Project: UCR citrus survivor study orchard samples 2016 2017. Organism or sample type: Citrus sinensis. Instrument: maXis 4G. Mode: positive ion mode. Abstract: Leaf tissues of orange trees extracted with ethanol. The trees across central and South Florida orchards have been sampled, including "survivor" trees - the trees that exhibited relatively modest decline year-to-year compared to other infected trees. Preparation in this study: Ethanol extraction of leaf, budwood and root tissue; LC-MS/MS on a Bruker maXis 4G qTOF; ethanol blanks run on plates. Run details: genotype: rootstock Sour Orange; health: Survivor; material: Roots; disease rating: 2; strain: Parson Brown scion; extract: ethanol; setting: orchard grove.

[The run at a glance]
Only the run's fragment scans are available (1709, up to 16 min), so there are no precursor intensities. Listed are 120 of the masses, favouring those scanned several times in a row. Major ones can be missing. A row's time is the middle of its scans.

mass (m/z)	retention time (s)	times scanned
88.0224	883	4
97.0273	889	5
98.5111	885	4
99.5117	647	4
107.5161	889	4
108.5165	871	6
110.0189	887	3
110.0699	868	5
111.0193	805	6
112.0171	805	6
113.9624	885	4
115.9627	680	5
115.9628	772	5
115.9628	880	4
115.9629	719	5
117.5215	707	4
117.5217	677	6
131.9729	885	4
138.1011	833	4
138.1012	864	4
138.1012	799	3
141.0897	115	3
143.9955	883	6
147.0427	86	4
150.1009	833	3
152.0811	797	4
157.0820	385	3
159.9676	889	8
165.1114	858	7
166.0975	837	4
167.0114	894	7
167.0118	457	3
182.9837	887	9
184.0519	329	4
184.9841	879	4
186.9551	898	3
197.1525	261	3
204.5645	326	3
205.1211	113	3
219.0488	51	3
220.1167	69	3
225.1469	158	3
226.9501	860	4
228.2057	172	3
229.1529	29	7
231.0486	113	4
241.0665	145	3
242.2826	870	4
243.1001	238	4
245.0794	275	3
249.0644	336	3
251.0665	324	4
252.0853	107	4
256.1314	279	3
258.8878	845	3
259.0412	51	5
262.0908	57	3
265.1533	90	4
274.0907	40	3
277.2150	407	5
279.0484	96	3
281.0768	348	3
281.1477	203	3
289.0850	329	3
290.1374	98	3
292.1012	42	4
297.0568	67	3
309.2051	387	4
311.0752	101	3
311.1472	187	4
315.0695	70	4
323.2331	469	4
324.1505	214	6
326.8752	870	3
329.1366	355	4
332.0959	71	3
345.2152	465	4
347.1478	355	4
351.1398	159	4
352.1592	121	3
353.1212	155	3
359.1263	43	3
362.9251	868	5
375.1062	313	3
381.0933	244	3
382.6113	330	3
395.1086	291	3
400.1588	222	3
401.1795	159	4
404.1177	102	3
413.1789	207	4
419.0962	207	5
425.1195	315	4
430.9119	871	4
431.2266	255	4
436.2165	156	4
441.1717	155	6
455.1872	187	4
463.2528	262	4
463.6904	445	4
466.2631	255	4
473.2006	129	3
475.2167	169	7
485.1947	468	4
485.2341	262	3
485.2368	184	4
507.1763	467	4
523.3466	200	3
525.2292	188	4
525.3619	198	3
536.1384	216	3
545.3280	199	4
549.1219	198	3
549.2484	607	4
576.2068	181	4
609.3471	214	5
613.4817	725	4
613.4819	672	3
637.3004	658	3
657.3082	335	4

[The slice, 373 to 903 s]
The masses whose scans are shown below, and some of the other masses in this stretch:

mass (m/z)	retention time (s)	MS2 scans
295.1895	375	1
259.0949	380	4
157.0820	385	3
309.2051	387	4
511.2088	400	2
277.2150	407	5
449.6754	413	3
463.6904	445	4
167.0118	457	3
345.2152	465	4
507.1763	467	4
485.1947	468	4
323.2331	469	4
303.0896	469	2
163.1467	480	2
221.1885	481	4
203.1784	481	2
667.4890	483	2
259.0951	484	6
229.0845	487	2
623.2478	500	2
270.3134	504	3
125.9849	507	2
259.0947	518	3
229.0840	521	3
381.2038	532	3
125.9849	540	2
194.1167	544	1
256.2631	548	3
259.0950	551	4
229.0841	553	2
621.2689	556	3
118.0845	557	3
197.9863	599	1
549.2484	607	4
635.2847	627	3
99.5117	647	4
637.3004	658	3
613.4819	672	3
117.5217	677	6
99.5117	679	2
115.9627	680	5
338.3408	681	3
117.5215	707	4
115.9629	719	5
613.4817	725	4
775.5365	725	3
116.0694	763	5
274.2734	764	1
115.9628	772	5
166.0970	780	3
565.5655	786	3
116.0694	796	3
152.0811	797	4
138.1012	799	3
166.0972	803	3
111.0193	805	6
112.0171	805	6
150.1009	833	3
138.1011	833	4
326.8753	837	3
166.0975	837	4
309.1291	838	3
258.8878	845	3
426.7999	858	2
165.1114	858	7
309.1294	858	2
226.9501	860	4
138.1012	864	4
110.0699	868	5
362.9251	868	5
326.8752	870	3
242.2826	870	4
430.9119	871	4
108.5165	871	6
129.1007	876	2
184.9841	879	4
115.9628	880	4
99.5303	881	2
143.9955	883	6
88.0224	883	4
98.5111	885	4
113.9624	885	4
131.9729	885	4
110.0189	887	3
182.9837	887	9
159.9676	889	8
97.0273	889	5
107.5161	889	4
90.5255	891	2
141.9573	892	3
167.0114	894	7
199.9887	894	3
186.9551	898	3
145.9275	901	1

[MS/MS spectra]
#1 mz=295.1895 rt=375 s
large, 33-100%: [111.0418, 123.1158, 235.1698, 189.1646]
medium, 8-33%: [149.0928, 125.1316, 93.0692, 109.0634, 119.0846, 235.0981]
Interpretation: By mass alone: 125.1316 C9H17+, 123.1158 C9H15+, 119.0846 C9H11+, 93.0692 C7H9+.

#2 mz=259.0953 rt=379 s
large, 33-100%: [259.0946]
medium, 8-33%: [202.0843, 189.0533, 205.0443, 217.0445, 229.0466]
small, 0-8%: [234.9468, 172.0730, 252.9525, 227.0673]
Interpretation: Ion formula probably C15H15O4+.

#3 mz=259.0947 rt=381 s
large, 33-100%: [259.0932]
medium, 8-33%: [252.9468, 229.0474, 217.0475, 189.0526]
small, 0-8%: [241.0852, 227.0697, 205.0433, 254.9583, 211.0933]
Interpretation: Composition C15H15O4+; not identified further.

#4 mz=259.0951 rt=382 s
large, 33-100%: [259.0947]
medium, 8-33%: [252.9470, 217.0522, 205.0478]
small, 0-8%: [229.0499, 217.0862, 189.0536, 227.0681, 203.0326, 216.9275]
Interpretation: C15H15O4+; most likely C15H14O4 as [M+H]+. No structure assigned.

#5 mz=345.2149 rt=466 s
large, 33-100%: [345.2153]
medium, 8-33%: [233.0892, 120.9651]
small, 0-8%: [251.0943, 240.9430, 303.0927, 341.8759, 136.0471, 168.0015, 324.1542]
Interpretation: [M+Na]+ of C16H35O4P, probably Bis(2-ethylhexyl) phosphate, CCCCC(CC)COP(=O)(O)OCC(CC)CCCC.

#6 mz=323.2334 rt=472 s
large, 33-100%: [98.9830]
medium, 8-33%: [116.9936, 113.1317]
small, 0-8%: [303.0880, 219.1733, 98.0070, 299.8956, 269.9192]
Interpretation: Appears at about the same time as scan 5, and the two masses fit one molecule, C16H35O4P, as [M+Na]+ there and [M+H]+ here. The ion is then C16H36O4P+.
Ranked candidates for C16H35O4P [M+H]+: 29% Bis(2-ethylhexyl) phosphate, CCCCC(CC)COP(=O)(O)OCC(CC)CCCC | 71% not listed
Peaks: 98.9830: H4O4P+ | 113.1317: C8H17+

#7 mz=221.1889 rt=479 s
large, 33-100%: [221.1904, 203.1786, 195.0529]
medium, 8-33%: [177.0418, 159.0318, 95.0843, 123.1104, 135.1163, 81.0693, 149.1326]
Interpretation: Losses from the precursor: H2O to 203.1786. By mass alone: 135.1163 C10H15+, 95.0843 C7H11+, 81.0693 C6H9+.

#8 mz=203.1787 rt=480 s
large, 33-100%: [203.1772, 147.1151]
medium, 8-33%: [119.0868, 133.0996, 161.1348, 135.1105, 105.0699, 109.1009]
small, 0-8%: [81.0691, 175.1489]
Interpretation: C15H23+; most likely C15H24O as [M+H-H2O]+. No structure assigned. This scan alone may not settle the call.
Ranked candidates for C15H24O [M+H-H2O]+: 15% CC1=C2C=C(C(C)C)CCC2(C)C(O)CC1 | 10% CC(C)C1=CC2=C(CCC2(C)O)C(C)CC1 | 75% not listed
Peaks: 81.0691: C6H9+ | 105.0699: C8H9+ | 109.1009: C8H13+ | 133.0996: C10H13+ | 147.1151: C11H15+ | 203.1772: precursor

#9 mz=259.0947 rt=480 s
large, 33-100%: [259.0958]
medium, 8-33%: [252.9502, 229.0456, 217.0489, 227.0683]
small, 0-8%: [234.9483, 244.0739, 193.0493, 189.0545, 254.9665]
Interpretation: Ion formula probably C15H15O4+.

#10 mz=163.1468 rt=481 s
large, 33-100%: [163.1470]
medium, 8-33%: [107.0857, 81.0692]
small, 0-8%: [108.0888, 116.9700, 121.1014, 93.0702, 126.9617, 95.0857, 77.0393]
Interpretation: Composition C12H19+; not identified further. This scan alone may not settle the call.
Peaks: 81.0692: C6H9+ | 95.0857: C7H11+ | 107.0857: C8H11+ | 163.1470: precursor

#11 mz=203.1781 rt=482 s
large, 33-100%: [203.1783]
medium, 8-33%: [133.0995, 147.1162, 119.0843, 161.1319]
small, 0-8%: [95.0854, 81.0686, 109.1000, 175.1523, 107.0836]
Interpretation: Composition C15H23+; not identified further.
Peaks: 81.0686: C6H9+ | 95.0854: C7H11+ | 109.1000: C8H13+ | 119.0843: C9H11+ | 133.0995: C10H13+ | 147.1162: C11H15+ | 161.1319: C12H17+ | 203.1783: precursor

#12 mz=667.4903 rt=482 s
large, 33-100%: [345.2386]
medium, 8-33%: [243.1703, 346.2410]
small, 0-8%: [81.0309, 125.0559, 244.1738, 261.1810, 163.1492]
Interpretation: Ion formula probably C40H68NaO6+.
Peaks: 81.0309: C3H6NaO+ | 125.0559: C5H10NaO2+ | 243.1703: C15H24NaO+

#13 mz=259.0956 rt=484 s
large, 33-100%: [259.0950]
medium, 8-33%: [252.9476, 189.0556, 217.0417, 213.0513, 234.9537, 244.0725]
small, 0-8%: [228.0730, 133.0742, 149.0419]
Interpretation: Composition C15H15O4+; not identified further. This scan alone may not settle the call.

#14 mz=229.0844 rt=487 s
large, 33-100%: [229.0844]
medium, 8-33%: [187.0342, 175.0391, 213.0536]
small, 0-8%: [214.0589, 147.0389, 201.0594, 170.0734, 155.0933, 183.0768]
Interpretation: Ion formula probably C14H13O3+.

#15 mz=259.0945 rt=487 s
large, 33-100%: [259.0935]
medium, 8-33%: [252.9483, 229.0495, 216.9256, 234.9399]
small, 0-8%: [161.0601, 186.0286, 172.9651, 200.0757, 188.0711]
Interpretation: Composition C15H15O4+; not identified further. This scan alone may not settle the call.

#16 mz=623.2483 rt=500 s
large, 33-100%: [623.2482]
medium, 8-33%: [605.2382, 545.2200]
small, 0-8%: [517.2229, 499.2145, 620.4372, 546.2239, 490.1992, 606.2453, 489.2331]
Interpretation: Ion formula probably C35H35N4O7+. This scan alone may not settle the call.

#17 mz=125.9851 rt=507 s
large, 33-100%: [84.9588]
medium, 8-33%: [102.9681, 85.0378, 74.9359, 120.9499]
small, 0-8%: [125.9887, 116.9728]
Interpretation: Likely calcium adduct ion: CaC3H4NO2+.

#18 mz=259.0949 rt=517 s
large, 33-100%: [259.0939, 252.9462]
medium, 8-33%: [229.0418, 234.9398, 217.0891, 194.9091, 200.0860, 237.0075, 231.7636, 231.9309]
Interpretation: Composition C15H15O4+; not identified further. This scan alone may not settle the call. Much of the strong signal is not assigned to this ion.

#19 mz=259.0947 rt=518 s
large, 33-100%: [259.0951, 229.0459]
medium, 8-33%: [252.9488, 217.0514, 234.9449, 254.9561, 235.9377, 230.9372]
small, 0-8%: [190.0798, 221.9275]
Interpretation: Ion formula probably C15H15O4+.

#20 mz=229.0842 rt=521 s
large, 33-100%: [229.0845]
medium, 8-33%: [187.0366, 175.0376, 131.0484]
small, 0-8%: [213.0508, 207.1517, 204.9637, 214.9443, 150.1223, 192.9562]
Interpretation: Composition C14H13O3+; not identified further.

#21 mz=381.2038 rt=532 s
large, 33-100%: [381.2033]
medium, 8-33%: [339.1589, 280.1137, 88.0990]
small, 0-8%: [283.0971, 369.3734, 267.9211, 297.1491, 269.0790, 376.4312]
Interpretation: Ion formula probably C24H29O4+. This scan alone may not settle the call.

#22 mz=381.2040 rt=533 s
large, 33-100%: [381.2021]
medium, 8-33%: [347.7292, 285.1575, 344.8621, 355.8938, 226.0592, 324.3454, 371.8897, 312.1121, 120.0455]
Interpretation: Composition C24H29O4+; not identified further. This scan alone may not settle the call. Much of the strong signal is not assigned to this ion.

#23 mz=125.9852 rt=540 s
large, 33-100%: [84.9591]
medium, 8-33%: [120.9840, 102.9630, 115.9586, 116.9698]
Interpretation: Likely inorganic or metal-containing ion.

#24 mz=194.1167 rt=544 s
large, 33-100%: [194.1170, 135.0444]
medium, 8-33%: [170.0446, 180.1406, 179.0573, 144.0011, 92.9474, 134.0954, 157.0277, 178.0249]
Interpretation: Losses from the precursor: C3H9N to 135.0444, C2H4O2 to 134.0954. By mass alone: 134.0954 C9H12N+.

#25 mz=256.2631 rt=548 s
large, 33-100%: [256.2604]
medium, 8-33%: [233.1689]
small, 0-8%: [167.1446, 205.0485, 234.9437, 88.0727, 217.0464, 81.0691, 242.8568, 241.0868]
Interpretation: Ion formula probably C16H34NO+. This scan alone may not settle the call.

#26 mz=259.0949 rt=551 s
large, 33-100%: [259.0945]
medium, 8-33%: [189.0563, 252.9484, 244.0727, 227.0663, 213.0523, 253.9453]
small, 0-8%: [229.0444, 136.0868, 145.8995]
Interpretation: Ion formula probably C15H15O4+.

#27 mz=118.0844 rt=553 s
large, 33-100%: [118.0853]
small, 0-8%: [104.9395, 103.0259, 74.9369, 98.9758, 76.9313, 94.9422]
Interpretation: Ion formula probably C5H12NO2+.

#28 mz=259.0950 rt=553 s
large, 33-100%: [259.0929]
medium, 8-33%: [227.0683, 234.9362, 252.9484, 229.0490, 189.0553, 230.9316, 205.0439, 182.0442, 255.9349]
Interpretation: C15H15O4+; most likely C15H14O4 as [M+H]+. No structure assigned.

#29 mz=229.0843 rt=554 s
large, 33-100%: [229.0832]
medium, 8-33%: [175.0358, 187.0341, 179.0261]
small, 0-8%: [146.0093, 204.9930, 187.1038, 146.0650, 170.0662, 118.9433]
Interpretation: Composition C14H13O3+; not identified further. This scan alone may not settle the call.

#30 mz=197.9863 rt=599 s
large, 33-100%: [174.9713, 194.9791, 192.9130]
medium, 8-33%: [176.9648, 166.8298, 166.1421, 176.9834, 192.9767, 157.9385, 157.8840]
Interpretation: Likely inorganic or metal-containing ion.

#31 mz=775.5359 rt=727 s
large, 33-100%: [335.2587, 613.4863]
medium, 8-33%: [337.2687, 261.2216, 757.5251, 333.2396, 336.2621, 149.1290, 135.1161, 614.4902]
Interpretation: Losses from the precursor: H2O to 757.5251. By mass alone: 135.1161 C10H15+.

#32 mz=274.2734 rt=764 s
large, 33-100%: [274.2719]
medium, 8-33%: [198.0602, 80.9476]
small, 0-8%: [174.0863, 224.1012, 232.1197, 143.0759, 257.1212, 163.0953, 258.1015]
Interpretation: Ion formula probably C16H36NO2+. This scan alone may not settle the call.

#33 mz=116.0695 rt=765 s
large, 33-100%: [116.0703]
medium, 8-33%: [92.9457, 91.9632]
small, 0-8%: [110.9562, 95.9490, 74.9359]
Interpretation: Ion formula probably C5H10NO2+.

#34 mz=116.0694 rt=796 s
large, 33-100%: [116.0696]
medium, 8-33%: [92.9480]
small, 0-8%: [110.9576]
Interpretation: Ion formula probably C5H10NO2+. This scan alone may not settle the call.

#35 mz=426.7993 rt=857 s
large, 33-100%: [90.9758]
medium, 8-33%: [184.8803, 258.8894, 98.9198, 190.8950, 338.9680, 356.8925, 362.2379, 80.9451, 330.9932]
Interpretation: Likely inorganic or metal-containing ion.

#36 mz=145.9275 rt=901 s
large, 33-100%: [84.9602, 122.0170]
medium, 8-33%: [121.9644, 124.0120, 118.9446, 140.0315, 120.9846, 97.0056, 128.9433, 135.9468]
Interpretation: Likely inorganic or metal-containing ion.

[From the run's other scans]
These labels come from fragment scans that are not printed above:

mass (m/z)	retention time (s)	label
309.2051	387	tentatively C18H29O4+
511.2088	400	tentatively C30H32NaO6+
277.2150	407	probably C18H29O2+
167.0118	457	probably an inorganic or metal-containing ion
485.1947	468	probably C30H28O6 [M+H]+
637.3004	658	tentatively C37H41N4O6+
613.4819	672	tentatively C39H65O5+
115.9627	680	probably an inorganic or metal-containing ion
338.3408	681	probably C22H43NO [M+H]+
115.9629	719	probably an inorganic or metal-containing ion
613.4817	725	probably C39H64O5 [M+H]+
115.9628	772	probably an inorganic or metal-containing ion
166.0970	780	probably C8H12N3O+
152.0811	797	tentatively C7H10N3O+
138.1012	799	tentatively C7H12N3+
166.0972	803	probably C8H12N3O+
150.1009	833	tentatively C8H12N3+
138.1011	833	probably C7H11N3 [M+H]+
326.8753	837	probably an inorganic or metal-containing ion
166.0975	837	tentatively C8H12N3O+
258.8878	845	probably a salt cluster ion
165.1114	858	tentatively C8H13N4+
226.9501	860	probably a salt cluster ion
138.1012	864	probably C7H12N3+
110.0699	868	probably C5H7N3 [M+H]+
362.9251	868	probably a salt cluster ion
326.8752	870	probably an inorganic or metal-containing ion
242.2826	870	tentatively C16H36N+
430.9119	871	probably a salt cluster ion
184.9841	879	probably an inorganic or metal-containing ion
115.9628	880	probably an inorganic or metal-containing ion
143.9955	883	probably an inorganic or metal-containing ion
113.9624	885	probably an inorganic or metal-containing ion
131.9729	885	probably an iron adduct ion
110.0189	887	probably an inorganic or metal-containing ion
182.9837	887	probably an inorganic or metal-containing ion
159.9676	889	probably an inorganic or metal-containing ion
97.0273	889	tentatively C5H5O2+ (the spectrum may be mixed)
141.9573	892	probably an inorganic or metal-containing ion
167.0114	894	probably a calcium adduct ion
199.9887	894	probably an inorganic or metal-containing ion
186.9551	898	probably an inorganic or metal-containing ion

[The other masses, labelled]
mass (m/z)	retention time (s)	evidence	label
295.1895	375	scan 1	unknown
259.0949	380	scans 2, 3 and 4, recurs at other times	probably C15H14O4 [M+H]+ (perhaps background, or a peak's tail)
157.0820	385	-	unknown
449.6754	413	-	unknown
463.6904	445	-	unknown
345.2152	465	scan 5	likely Bis(2-ethylhexyl) phosphate, C16H35O4P [M+Na]+, usually a lab contaminant
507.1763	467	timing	probably [M+Na]+ of the molecule that gives 485.1947 (C30H28O6)
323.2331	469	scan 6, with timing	probably [M+H]+ of the molecule that gives 345.2152 (likely Bis(2-ethylhexyl) phosphate), usually a lab contaminant
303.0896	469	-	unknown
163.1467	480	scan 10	probably C12H19+
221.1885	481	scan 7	unknown
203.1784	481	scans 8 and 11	probably C15H24O [M+H-H2O]+
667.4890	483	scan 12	tentatively C40H68NaO6+
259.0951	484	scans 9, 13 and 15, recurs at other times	tentatively C15H15O4+ (perhaps background, or a peak's tail)
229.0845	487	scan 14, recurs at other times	tentatively C14H13O3+ (perhaps background, or a peak's tail)
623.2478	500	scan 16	tentatively C35H35N4O7+
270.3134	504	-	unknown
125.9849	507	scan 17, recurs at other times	probably a calcium adduct ion (perhaps background, or a peak's tail)
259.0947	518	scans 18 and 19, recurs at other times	probably C15H15O4+ (the spectrum may be mixed) (perhaps background, or a peak's tail)
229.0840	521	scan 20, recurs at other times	probably C14H13O3+ (perhaps background, or a peak's tail)
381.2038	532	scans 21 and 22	tentatively C24H29O4+
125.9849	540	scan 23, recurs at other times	probably an inorganic or metal-containing ion (perhaps background, or a peak's tail)
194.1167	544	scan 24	unknown
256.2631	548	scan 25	tentatively C16H34NO+
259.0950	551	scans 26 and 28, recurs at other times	probably C15H14O4 [M+H]+ (perhaps background, or a peak's tail)
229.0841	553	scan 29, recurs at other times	probably C14H13O3+ (perhaps background, or a peak's tail)
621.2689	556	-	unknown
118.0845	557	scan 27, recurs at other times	tentatively C5H12NO2+ (perhaps background, or a peak's tail)
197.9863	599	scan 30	probably an inorganic or metal-containing ion
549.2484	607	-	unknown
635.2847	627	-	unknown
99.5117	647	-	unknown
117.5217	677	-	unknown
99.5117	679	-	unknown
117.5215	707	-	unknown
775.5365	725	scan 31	unknown
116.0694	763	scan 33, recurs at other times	tentatively C5H10NO2+ (perhaps background, or a peak's tail)
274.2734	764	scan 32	tentatively C16H36NO2+
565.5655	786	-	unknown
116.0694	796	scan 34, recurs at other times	tentatively C5H10NO2+ (perhaps background, or a peak's tail)
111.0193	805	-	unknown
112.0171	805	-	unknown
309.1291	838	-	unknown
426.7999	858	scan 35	probably an inorganic or metal-containing ion
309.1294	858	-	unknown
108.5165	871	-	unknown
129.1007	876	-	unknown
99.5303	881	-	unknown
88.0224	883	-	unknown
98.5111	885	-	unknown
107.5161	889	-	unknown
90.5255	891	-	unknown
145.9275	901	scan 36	probably an inorganic or metal-containing ion

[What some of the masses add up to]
- At 465 s, 2 masses probably come from one molecule, likely Bis(2-ethylhexyl) phosphate (C16H35O4P), usually a lab contaminant: 345.2152 [M+Na]+ and 323.2331 [M+H]+.
- At 468 s, 2 masses probably come from one molecule, C30H28O6: 485.1947 [M+H]+ and 507.1763 [M+Na]+.